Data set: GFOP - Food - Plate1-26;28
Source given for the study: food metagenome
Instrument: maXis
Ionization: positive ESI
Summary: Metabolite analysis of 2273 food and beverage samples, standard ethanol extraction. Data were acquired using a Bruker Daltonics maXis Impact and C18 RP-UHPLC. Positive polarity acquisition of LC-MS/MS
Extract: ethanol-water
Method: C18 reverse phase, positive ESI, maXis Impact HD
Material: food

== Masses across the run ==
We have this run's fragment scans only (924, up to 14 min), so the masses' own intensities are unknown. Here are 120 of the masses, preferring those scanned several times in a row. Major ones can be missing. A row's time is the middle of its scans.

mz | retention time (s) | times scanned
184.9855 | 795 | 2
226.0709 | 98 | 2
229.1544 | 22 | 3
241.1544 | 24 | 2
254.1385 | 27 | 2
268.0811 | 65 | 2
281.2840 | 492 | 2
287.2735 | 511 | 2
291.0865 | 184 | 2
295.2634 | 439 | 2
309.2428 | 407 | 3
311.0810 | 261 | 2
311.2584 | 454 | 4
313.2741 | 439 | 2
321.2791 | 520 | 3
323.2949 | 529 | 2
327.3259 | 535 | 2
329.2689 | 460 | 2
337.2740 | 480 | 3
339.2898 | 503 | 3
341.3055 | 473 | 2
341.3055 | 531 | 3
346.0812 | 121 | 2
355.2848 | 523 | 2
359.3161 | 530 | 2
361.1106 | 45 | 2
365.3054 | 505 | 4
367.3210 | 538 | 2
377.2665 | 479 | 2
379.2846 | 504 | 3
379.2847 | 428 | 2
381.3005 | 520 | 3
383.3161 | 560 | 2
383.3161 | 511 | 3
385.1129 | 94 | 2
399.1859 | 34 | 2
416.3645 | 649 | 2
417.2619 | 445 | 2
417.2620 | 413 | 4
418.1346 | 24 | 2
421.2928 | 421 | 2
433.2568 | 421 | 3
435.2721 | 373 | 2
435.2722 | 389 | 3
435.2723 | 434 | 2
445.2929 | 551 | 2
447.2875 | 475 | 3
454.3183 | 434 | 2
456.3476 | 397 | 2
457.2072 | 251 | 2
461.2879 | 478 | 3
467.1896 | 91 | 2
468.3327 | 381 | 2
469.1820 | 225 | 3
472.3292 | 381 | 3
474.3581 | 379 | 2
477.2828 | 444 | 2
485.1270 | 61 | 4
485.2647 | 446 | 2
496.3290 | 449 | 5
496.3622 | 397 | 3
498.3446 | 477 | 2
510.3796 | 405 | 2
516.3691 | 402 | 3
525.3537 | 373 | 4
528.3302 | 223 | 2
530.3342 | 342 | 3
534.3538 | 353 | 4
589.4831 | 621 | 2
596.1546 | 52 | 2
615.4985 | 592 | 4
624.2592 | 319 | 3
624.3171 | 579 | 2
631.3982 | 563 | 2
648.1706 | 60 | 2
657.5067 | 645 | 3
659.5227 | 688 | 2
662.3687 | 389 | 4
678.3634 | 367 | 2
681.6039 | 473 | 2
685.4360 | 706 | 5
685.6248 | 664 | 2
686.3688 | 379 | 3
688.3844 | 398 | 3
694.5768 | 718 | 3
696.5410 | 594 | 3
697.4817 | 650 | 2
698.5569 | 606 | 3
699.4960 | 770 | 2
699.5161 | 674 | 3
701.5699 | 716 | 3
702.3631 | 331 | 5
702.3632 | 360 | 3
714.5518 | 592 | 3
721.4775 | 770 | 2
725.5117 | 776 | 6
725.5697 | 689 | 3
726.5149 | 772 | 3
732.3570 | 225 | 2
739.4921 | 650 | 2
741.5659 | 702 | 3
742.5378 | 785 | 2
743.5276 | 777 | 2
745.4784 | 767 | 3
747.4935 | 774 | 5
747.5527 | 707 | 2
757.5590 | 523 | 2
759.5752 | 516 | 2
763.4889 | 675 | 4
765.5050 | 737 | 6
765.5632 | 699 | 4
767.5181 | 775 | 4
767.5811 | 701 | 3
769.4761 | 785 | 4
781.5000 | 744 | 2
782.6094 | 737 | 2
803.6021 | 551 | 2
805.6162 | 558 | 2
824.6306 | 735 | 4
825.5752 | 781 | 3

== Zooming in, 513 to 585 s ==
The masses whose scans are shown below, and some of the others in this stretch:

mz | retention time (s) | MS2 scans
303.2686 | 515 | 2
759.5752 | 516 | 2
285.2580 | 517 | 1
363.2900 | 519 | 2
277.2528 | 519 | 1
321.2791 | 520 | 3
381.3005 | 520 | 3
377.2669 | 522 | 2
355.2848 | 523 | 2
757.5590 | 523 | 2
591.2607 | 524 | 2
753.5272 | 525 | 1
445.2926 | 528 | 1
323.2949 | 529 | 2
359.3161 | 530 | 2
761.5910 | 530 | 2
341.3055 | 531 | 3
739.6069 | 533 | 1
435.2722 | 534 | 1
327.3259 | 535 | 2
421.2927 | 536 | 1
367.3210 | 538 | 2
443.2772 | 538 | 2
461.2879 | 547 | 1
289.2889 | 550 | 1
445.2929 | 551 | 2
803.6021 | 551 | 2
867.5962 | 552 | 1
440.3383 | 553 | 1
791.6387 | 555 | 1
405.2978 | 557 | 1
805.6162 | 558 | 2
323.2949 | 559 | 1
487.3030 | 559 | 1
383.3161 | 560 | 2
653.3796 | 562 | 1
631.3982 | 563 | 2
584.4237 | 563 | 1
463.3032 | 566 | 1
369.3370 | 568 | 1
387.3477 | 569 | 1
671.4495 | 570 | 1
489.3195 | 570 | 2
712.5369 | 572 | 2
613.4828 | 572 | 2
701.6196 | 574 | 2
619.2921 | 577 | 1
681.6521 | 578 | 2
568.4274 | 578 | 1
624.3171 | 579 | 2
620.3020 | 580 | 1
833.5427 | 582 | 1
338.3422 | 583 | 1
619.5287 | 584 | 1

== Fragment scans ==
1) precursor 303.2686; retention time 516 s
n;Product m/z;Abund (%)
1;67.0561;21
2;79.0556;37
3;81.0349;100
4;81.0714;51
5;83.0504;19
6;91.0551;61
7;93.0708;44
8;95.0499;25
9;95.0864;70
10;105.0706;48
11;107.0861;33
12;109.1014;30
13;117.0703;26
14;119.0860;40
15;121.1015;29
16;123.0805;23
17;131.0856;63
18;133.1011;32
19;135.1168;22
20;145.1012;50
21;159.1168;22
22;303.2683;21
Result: Composition C21H35O+; not identified further. Estimated probability 1.00.
Annotated peaks:
- m/z 91.0551 C7H7+
- m/z 93.0708 C7H9+
- m/z 95.0499 C6H7O+
- m/z 95.0864 C7H11+
- m/z 105.0706 C8H9+
- m/z 107.0861 C8H11+
- m/z 109.1014 C8H13+
- m/z 117.0703 C9H9+
- m/z 119.0860 C9H11+
- m/z 121.1015 C9H13+
- m/z 123.0805 C8H11O+
- m/z 131.0856 C10H11+
- m/z 133.1011 C10H13+
- m/z 135.1168 C10H15+
- m/z 145.1012 C11H13+
- m/z 159.1168 C12H15+
- m/z 303.2683 C21H35O+ precursor

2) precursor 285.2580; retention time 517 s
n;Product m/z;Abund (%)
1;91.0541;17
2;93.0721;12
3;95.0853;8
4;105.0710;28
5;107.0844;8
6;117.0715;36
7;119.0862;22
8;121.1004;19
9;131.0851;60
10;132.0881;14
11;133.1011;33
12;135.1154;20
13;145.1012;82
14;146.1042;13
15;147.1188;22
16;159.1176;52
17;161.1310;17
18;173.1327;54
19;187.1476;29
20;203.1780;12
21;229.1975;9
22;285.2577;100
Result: Composition C21H33+; not identified further. A better scan would help confirm this. Estimated probability 0.98.
Annotated peaks:
- m/z 91.0541 C7H7+
- m/z 95.0853 C7H11+
- m/z 105.0710 C8H9+
- m/z 119.0862 C9H11+
- m/z 131.0851 C10H11+
- m/z 133.1011 C10H13+
- m/z 145.1012 C11H13+
- m/z 159.1176 C12H15+
- m/z 173.1327 C13H17+
- m/z 187.1476 C14H19+ (C7H14 lost)
- m/z 285.2577 C21H33+ precursor

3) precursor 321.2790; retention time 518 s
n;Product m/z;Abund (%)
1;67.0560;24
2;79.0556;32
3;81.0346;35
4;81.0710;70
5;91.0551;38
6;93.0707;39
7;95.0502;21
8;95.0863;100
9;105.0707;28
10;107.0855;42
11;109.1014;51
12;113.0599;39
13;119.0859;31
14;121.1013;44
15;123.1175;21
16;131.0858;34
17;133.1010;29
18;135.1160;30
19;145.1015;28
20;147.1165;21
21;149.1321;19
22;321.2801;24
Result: Composition C21H37O2+; not identified further. Estimated probability 1.00.
Annotated peaks:
- m/z 81.0346 C5H5O+
- m/z 81.0710 C6H9+
- m/z 91.0551 C7H7+
- m/z 93.0707 C7H9+
- m/z 95.0502 C6H7O+
- m/z 95.0863 C7H11+
- m/z 105.0707 C8H9+
- m/z 107.0855 C8H11+
- m/z 109.1014 C8H13+
- m/z 113.0599 C6H9O2+
- m/z 119.0859 C9H11+
- m/z 121.1013 C9H13+
- m/z 123.1175 C9H15+
- m/z 131.0858 C10H11+
- m/z 133.1010 C10H13+
- m/z 145.1015 C11H13+
- m/z 147.1165 C11H15+
- m/z 149.1321 C11H17+
- m/z 321.2801 C21H37O2+ precursor

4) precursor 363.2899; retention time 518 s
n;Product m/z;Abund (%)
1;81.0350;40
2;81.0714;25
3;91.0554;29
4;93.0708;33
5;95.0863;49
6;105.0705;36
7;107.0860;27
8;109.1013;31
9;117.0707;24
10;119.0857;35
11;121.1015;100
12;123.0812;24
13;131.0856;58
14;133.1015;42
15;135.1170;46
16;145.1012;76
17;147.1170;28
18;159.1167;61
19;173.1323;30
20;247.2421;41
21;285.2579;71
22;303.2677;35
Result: Ion formula probably C23H39O3+. Estimated probability 0.69.
Annotated peaks:
- m/z 93.0708 C7H9+
- m/z 95.0863 C7H11+
- m/z 105.0705 C8H9+
- m/z 107.0860 C8H11+
- m/z 109.1013 C8H13+
- m/z 117.0707 C9H9+
- m/z 119.0857 C9H11+
- m/z 121.1015 C9H13+
- m/z 123.0812 C8H11O+
- m/z 131.0856 C10H11+
- m/z 133.1015 C10H13+
- m/z 135.1170 C10H15+
- m/z 145.1012 C11H13+
- m/z 147.1170 C11H15+
- m/z 159.1167 C12H15+
- m/z 173.1323 C13H17+
- m/z 247.2421 C18H31+
- m/z 285.2579 C21H33+ (C2H6O3 lost)
- m/z 303.2677 C21H35O+ (C2H4O2 lost)

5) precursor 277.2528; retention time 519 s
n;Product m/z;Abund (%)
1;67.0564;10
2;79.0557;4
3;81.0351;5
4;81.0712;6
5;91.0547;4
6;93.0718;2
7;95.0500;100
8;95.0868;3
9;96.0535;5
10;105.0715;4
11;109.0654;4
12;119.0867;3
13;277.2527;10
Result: Ion formula probably C19H33O+. This spectrum alone may not be enough to confirm it. Estimated probability 0.78.
Annotated peaks:
- m/z 95.0500 C6H7O+
- m/z 277.2527 C19H33O+ precursor

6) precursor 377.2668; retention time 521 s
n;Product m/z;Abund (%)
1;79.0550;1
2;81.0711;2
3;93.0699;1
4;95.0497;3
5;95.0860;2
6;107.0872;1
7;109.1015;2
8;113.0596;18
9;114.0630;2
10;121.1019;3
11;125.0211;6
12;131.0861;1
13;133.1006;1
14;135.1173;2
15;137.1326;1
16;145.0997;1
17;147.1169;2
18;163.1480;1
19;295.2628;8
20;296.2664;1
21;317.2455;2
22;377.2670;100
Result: Ion C21H38NaO4+, likely [M+Na]+ of C21H38O4; structure open. Estimated probability 0.97.
Annotated peaks:
- m/z 79.0550 C6H7+
- m/z 93.0699 C7H9+
- m/z 95.0497 C6H7O+
- m/z 95.0860 C7H11+
- m/z 109.1015 C8H13+
- m/z 113.0596 C6H9O2+
- m/z 121.1019 C9H13+
- m/z 125.0211 C4H6NaO3+
- m/z 131.0861 C10H11+
- m/z 133.1006 C10H13+
- m/z 135.1173 C10H15+
- m/z 137.1326 C10H17+
- m/z 147.1169 C11H15+
- m/z 163.1480 C12H19+
- m/z 295.2628 C19H35O2+ (C2H3NaO2 lost)
- m/z 317.2455 C19H34NaO2+ (C2H4O2 lost)
- m/z 377.2670 C21H38NaO4+ precursor
Chance of each structure for C21H38O4 [M+Na]+:
- Persenone B, CCCCCCCCCCCCCC=CC(=O)CC(O)COC(C)=O (0.36)
- 15-(2-methyl-1,3-dioxolan-2-yl)pentadec-9-en-5-yl acetate, CCCCC(CCCC=CCCCCCC1(C)OCCO1)OC(C)=O (0.07)
- something else (0.57)

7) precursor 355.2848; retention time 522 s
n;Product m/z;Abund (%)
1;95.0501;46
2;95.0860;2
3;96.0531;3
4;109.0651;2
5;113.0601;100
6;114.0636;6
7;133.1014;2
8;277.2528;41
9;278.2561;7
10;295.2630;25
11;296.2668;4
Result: Comes out with scan 6, and the two masses fit one molecule, C21H38O4, as [M+Na]+ there and [M+H]+ here. So this ion is probably C21H39O4+.
Annotated peaks:
- m/z 95.0501 C6H7O+
- m/z 113.0601 C6H9O2+
- m/z 277.2528 C19H33O+ (C2H6O3 lost)
- m/z 295.2630 C19H35O2+ (C2H4O2 lost)
Chance of each structure for C21H38O4 [M+H]+:
- Persenone B, CCCCCCCCCCCCCC=CC(=O)CC(O)COC(C)=O (0.38)
- [(2R,3R,4R)-2-methyl-5-oxo-4-tetradecyloxolan-3-yl] acetate, CCCCCCCCCCCCCCC1C(=O)OC(C)C1OC(C)=O (0.04)
- 7-(2-hydroxytetradecyl)-2,6-dioxabicyclo[3.3.1]nonan-3-one, CCCCCCCCCCCCC(O)CC1CC2CC(CC(=O)O2)O1 (0.03)
- something else (0.55)

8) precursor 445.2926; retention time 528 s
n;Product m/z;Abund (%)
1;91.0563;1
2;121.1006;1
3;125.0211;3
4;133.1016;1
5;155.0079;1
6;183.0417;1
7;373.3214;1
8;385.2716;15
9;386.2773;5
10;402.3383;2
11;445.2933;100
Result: Ion C25H42NaO5+, likely [M+Na]+ of C25H42O5; structure open. Estimated probability 0.90.
Annotated peaks:
- m/z 121.1006 C9H13+
- m/z 125.0211 C4H6NaO3+
- m/z 133.1016 C10H13+
- m/z 385.2716 C23H38NaO3+ (C2H4O2 lost)
- m/z 445.2933 C25H42NaO5+ precursor

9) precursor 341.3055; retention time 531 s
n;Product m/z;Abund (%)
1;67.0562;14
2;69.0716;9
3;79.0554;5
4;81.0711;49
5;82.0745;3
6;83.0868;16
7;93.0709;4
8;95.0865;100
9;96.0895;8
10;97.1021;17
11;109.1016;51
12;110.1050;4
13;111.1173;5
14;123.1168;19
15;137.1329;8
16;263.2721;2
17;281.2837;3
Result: Composition C21H41O3+; not identified further. Estimated probability 0.99.
Annotated peaks:
- m/z 95.0865 C7H11+
- m/z 97.1021 C7H13+
- m/z 109.1016 C8H13+
- m/z 111.1173 C8H15+
- m/z 123.1168 C9H15+
- m/z 137.1329 C10H17+

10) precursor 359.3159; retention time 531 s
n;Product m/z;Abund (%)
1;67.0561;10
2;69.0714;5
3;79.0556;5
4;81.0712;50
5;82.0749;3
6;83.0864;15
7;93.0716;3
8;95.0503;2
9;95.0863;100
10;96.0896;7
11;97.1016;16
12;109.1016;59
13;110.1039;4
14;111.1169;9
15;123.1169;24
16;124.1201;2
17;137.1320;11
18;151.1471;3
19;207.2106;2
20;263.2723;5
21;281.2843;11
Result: Ion C21H43O4+, likely [M+H]+ of C21H42O4; structure open. Estimated probability 0.99. Class: Fatty Acyls.
Annotated peaks:
- m/z 83.0864 C6H11+
- m/z 95.0863 C7H11+
- m/z 97.1016 C7H13+
- m/z 109.1016 C8H13+
- m/z 111.1169 C8H15+
- m/z 123.1169 C9H15+
- m/z 137.1320 C10H17+
- m/z 281.2843 C19H37O+ (C2H6O3 lost)
Chance of each structure for C21H42O4 [M+H]+:
- CCCCCCCCCCCCCCCC(O)CC(O)COC(C)=O (in silico) (0.19)
- methyl 3,8-dihydroxyicosanoate, CCCCCCCCCCCCC(O)CCCCC(O)CC(=O)OC (0.03)
- something else (0.78)

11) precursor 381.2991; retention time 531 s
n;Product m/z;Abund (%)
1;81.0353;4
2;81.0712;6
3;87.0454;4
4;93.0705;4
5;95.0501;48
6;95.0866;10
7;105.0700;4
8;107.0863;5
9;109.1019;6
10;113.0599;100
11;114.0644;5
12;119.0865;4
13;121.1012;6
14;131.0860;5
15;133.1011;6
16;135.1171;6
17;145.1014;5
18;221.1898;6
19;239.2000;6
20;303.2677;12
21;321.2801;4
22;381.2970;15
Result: Ion formula probably C21H42NaO4+. Another ion of the same compound would help confirm this. Estimated probability 0.53.
Annotated peaks:
- m/z 95.0501 C6H7O+
- m/z 95.0866 C7H11+
- m/z 105.0700 C8H9+
- m/z 107.0863 C8H11+
- m/z 109.1019 C8H13+
- m/z 113.0599 C6H9O2+
- m/z 119.0865 C9H11+
- m/z 121.1012 C9H13+
- m/z 131.0860 C10H11+
- m/z 133.1011 C10H13+
- m/z 135.1171 C10H15+
- m/z 145.1014 C11H13+
- m/z 321.2801 C21H37O2+
- m/z 381.2970 C21H42NaO4+ precursor

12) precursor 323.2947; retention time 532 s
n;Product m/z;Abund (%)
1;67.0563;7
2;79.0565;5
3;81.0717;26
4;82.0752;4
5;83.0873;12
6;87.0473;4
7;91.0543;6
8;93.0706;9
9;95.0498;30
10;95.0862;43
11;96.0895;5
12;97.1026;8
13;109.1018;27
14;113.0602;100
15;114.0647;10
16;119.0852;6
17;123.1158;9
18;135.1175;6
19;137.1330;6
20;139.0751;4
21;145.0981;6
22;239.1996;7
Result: Ion C21H39O2+, likely [M+H]+ of C21H38O2; structure open. Estimated probability 0.79.
Annotated peaks:
- m/z 91.0543 C7H7+
- m/z 93.0706 C7H9+
- m/z 95.0498 C6H7O+
- m/z 95.0862 C7H11+
- m/z 109.1018 C8H13+
- m/z 113.0602 C6H9O2+
- m/z 119.0852 C9H11+
- m/z 135.1175 C10H15+
- m/z 137.1330 C10H17+
Chance of each structure for C21H38O2 [M+H]+:
- pentadecyl (2E,4E)-hexa-2,4-dienoate, CC=CC=CC(=O)OCCCCCCCCCCCCCCC (0.18)
- something else (0.82)

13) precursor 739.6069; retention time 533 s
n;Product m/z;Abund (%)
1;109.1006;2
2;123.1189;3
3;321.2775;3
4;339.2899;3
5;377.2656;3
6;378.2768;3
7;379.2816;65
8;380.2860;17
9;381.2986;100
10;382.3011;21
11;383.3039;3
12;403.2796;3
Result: Appears at about the same time as scan 10, and together they fit one molecule, C21H42O4, as [M+H]+ there and [2M+Na]+ here. That would make the ion C42H84NaO8+.
Annotated peaks:
- m/z 379.2816 C21H40NaO4+
- m/z 381.2986 C21H42NaO4+

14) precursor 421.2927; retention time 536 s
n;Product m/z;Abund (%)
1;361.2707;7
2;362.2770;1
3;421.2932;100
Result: Ion formula probably C25H41O5+. Another ion of the same compound would help confirm this.

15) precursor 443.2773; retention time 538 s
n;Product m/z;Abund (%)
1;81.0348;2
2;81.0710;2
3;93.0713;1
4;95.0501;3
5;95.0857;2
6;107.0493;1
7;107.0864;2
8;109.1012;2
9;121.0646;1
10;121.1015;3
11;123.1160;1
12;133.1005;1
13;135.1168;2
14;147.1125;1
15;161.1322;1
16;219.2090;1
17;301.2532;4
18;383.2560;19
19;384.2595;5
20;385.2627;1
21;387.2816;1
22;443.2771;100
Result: Ion C25H40NaO5+, likely [M+Na]+ of C25H40O5; structure open. Estimated probability 0.96.
Annotated peaks:
- m/z 81.0710 C6H9+
- m/z 95.0501 C6H7O+
- m/z 95.0857 C7H11+
- m/z 107.0493 C7H7O+
- m/z 107.0864 C8H11+
- m/z 109.1012 C8H13+
- m/z 121.1015 C9H13+
- m/z 133.1005 C10H13+
- m/z 135.1168 C10H15+
- m/z 301.2532 C21H33O+
- m/z 383.2560 C23H36NaO3+ (C2H4O2 lost)
- m/z 443.2771 C25H40NaO5+ precursor

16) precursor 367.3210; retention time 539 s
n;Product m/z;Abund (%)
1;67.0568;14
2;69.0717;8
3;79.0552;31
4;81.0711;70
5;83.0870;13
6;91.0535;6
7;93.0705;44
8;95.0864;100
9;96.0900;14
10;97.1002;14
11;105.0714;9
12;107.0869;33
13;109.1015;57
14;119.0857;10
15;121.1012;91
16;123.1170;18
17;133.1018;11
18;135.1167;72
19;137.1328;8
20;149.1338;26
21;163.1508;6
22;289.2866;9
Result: Composition C23H43O3+; not identified further. Estimated probability 0.99.
Annotated peaks:
- m/z 79.0552 C6H7+
- m/z 91.0535 C7H7+
- m/z 93.0705 C7H9+
- m/z 95.0864 C7H11+
- m/z 109.1015 C8H13+
- m/z 119.0857 C9H11+
- m/z 121.1012 C9H13+
- m/z 123.1170 C9H15+
- m/z 133.1018 C10H13+
- m/z 135.1167 C10H15+
- m/z 137.1328 C10H17+
- m/z 149.1338 C11H17+

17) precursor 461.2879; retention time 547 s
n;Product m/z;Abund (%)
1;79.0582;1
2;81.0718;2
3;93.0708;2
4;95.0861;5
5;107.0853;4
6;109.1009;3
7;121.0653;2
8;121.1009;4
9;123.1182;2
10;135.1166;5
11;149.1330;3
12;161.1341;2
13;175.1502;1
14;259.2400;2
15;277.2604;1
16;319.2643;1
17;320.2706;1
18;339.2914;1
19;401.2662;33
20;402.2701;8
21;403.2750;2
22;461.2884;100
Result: Ion C25H42NaO6+, likely [M+Na]+ of C25H42O6; structure open. Estimated probability 0.99. Class: Prenol lipids.
Annotated peaks:
- m/z 93.0708 C7H9+
- m/z 95.0861 C7H11+
- m/z 107.0853 C8H11+
- m/z 109.1009 C8H13+
- m/z 121.0653 C8H9O+
- m/z 121.1009 C9H13+
- m/z 135.1166 C10H15+
- m/z 149.1330 C11H17+
- m/z 401.2662 C23H38NaO4+ (C2H4O2 lost)
- m/z 461.2884 C25H42NaO6+ precursor

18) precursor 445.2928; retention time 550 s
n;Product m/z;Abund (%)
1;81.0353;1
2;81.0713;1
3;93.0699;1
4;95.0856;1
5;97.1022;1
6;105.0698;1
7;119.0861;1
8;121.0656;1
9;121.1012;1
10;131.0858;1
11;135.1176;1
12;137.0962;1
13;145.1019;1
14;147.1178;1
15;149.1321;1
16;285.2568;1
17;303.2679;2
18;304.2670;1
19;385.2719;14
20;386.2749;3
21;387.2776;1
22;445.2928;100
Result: Ion C25H42NaO5+, likely [M+Na]+ of C25H42O5; structure open. Estimated probability 0.96.
Annotated peaks:
- m/z 93.0699 C7H9+
- m/z 95.0856 C7H11+
- m/z 97.1022 C7H13+
- m/z 105.0698 C8H9+
- m/z 119.0861 C9H11+
- m/z 121.0656 C8H9O+
- m/z 121.1012 C9H13+
- m/z 131.0858 C10H11+
- m/z 135.1176 C10H15+
- m/z 137.0962 C9H13O+
- m/z 145.1019 C11H13+
- m/z 147.1178 C11H15+
- m/z 149.1321 C11H17+
- m/z 303.2679 C21H35O+
- m/z 385.2719 C23H38NaO3+ (C2H4O2 lost)
- m/z 445.2928 C25H42NaO5+ precursor

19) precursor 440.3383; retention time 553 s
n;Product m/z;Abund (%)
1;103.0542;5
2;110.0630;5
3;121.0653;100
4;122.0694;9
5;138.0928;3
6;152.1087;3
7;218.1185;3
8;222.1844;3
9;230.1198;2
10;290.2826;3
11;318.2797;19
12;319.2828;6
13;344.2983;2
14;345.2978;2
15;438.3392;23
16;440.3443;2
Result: Comes out with scan 18, and together they fit one molecule, C25H42O5, as [M+Na]+ there and [M+NH4]+ here. The ion is then C25H46NO5+.
Annotated peaks:
- m/z 103.0542 C8H7+
- m/z 121.0653 C8H9O+
- m/z 318.2797 C21H36NO+

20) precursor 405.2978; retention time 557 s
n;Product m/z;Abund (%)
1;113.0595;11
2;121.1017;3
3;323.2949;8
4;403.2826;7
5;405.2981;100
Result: Ion C23H42NaO4+, likely [M+Na]+ of C23H42O4; structure open. Another ion of the same compound would help confirm this. Estimated probability 0.80.
Annotated peaks:
- m/z 113.0595 C6H9O2+
- m/z 121.1017 C9H13+
- m/z 323.2949 C21H39O2+ (C2H3NaO2 lost)
- m/z 405.2981 C23H42NaO4+ precursor

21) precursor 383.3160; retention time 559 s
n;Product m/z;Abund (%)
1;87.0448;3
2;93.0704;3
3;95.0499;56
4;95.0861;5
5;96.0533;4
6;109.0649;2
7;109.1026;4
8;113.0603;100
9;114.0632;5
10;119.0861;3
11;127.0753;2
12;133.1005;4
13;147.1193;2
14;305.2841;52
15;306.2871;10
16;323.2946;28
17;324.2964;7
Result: Appears at about the same time as scan 20, and together they fit one molecule, C23H42O4, as [M+Na]+ there and [M+H]+ here. So this ion is probably C23H43O4+.
Annotated peaks:
- m/z 95.0499 C6H7O+
- m/z 95.0861 C7H11+
- m/z 113.0603 C6H9O2+
- m/z 305.2841 C21H37O+ (C2H6O3 lost)
- m/z 323.2946 C21H39O2+ (C2H4O2 lost)
Chance of each structure for C23H42O4 [M+H]+:
- [(E)-2-hydroxy-4-oxohenicos-5-enyl] acetate, CCCCCCCCCCCCCCCC=CC(=O)CC(O)COC(C)=O (0.31)
- [(2R,3R,4R)-4-hexadecyl-2-methyl-5-oxooxolan-3-yl] acetate, CCCCCCCCCCCCCCCCC1C(=O)OC(C)C1OC(C)=O (0.04)
- Plakevulin A, CCCCCCCCCCCCCCCCC1(O)C=CC(O)C1C(=O)OC (0.04)
- something else (0.61)

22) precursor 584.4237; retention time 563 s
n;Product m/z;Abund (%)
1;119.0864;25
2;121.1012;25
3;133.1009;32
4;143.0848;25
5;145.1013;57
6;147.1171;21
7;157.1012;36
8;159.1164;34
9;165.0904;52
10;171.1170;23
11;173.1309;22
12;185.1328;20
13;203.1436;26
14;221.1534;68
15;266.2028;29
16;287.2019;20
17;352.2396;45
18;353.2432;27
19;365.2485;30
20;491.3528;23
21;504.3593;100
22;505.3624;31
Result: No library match. No confident formula. By mass alone: 171.1170 C13H15+, 157.1012 C12H13+, 147.1171 C11H15+, 145.1013 C11H13+, 133.1009 C10H13+, 121.1012 C9H13+, 119.0864 C9H11+.

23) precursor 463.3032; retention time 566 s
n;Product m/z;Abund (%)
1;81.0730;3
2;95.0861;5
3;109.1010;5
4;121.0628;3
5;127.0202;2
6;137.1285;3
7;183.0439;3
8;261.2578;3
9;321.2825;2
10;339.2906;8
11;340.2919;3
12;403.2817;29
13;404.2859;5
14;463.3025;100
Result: Ion formula probably C25H44NaO6+.
Annotated peaks:
- m/z 95.0861 C7H11+
- m/z 109.1010 C8H13+
- m/z 121.0628 C6H10NaO+
- m/z 261.2578 C19H33+
- m/z 339.2906 C21H39O3+
- m/z 403.2817 C23H40NaO4+ (C2H4O2 lost)
- m/z 463.3025 C25H44NaO6+ precursor

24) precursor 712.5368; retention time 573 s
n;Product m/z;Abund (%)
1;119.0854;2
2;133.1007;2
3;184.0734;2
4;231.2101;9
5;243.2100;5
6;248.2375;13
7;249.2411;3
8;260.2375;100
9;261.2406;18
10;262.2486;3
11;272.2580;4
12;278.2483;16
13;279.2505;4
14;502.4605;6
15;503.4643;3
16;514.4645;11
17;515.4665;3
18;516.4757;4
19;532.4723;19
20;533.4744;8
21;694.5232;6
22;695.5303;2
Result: Tentatively the lipid HexCer 34:3;O3 (C40H73NO9, [M+H]+). Estimated probability 0.60.
Annotated peaks:
- m/z 248.2375 C17H30N+
- m/z 260.2375 C18H30N+
- m/z 272.2580 C16H34NO2+
- m/z 278.2483 C18H32NO+
- m/z 514.4645 C34H60NO2+
- m/z 532.4723 C34H62NO3+

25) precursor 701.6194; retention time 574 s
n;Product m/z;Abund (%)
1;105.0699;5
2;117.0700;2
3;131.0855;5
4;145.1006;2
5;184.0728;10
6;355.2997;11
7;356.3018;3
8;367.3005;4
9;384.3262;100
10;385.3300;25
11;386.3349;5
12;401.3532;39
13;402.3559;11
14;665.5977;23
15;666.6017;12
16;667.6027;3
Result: Ion formula probably C44H81N2O4+. Estimated probability 0.67. Class: Fatty Acyls.
Annotated peaks:
- m/z 105.0699 C8H9+
- m/z 131.0855 C10H11+
- m/z 355.2997 C25H39O+
- m/z 384.3262 C26H42NO+
- m/z 401.3532 C26H45N2O+
- m/z 665.5977 C44H77N2O2+ (2 H2O lost)
Chance of each structure for C44H80N2O4 [M+H]+:
- CCCCCCC(O)CCCCCCCCCCC(=O)NCc1cccc(CNC(=O)CCCCCCCCCCC(O)CCCCCC)c1 (0.28)
- CCCCCCC(O)CCCCCCCCCCC(=O)NCc1ccc(CNC(=O)CCCCCCCCCCC(O)CCCCCC)cc1 (0.17)
- CCCCCCCC(O)CCCCCCCCCC(=O)NCc1cccc(CNC(=O)CCCCCCCCCC(O)CCCCCCC)c1 (0.03)
- something else (0.52)

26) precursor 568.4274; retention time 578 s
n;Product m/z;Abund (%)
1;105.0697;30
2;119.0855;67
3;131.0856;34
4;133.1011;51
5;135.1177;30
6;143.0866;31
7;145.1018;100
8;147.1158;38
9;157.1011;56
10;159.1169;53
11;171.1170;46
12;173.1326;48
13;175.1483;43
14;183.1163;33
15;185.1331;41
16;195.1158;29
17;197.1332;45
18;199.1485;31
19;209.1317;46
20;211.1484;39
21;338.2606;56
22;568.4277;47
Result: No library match. No confident formula. By mass alone: 173.1326 C13H17+, 171.1170 C13H15+, 159.1169 C12H15+, 157.1011 C12H13+, 145.1018 C11H13+, 135.1177 C10H15+, 133.1011 C10H13+, 131.0856 C10H11+, 119.0855 C9H11+, 105.0697 C8H9+.

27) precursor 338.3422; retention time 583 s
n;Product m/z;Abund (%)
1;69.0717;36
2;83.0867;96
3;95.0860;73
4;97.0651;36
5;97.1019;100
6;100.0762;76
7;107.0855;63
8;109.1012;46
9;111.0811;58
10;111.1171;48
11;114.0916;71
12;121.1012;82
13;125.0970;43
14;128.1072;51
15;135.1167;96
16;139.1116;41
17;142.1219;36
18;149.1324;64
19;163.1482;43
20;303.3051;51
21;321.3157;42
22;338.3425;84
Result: Ion C22H44NO+, likely [M+H]+ of C22H43NO; structure open. Estimated probability 0.97. Class: Fatty Acyls.
Annotated peaks:
- m/z 83.0867 C6H11+
- m/z 95.0860 C7H11+
- m/z 97.0651 C6H9O+
- m/z 97.1019 C7H13+
- m/z 100.0762 C5H10NO+
- m/z 107.0855 C8H11+
- m/z 109.1012 C8H13+
- m/z 111.0811 C7H11O+
- m/z 111.1171 C8H15+
- m/z 114.0916 C6H12NO+
- m/z 121.1012 C9H13+
- m/z 125.0970 C8H13O+
- m/z 128.1072 C7H14NO+
- m/z 135.1167 C10H15+
- m/z 139.1116 C9H15O+
- m/z 149.1324 C11H17+
- m/z 163.1482 C12H19+
- m/z 303.3051 C22H39+ (H2O + NH3 lost)
- m/z 321.3157 C22H41O+ (NH3 lost)
- m/z 338.3425 C22H44NO+ precursor

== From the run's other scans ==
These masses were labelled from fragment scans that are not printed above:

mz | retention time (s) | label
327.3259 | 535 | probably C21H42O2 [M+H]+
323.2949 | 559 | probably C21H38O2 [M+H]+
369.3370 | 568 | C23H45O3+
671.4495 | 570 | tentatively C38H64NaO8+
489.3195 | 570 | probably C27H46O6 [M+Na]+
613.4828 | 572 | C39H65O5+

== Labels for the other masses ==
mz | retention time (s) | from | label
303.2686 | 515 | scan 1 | C21H35O+
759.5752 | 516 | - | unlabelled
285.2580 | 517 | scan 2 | probably C21H33+
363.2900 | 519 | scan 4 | tentatively C23H39O3+
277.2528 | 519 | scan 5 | tentatively C19H33O+
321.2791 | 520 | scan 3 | C21H37O2+
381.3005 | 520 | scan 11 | tentatively C21H42NaO4+
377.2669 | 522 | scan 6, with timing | probably [M+Na]+ of the molecule that gives 355.2848 (C21H38O4)
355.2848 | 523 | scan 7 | probably C21H38O4 [M+H]+
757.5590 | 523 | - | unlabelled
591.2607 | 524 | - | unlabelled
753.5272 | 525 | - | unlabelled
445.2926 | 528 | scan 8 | probably C25H42O5 [M+Na]+
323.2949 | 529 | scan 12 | probably C21H38O2 [M+H]+
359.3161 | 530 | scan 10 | probably C21H42O4 [M+H]+
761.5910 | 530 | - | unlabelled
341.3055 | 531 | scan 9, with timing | probably [M+H-H2O]+ of the molecule that gives 359.3161 (C21H42O4)
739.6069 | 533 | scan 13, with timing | probably [2M+Na]+ of the molecule that gives 359.3161 (C21H42O4)
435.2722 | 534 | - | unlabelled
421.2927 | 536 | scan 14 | tentatively C25H41O5+
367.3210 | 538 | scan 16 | C23H43O3+
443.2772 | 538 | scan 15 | probably C25H40O5 [M+Na]+
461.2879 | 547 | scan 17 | probably C25H42O6 [M+Na]+
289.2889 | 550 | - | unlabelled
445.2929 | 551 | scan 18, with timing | probably [M+Na]+ of the molecule that gives 440.3383 (C25H42O5)
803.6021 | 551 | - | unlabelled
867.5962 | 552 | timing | probably [2M+Na]+ of the molecule that gives 440.3383 (C25H42O5)
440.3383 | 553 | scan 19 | probably C25H42O5 [M+NH4]+
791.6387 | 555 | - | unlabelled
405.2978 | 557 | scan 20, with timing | probably [M+Na]+ of the molecule that gives 383.3161 (C23H42O4)
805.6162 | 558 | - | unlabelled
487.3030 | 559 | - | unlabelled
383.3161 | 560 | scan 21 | probably C23H42O4 [M+H]+
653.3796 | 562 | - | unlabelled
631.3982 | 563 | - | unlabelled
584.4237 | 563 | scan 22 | unlabelled
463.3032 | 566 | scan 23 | tentatively C25H44NaO6+
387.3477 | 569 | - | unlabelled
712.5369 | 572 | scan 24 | tentatively HexCer 34:3;O3, C40H73NO9 [M+H]+
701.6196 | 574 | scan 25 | tentatively C44H81N2O4+
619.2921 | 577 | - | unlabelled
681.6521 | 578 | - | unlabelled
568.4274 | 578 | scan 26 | unlabelled
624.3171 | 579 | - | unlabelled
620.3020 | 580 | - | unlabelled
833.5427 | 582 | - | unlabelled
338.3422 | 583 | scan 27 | probably C22H43NO [M+H]+
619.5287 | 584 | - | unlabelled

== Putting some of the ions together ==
- At 523 s, 2 masses probably come from one molecule, C21H38O4: 355.2848 [M+H]+ and 377.2669 [M+Na]+.
- At 530 s, 3 masses probably come from one molecule, C21H42O4: 359.3161 [M+H]+, 341.3055 [M+H-H2O]+ and 739.6069 [2M+Na]+.
- At 553 s, 3 masses probably come from one molecule, C25H42O5: 440.3383 [M+NH4]+, 445.2929 [M+Na]+ and 867.5962 [2M+Na]+.
- At 560 s, 2 masses probably come from one molecule, C23H42O4: 383.3161 [M+H]+ and 405.2978 [M+Na]+.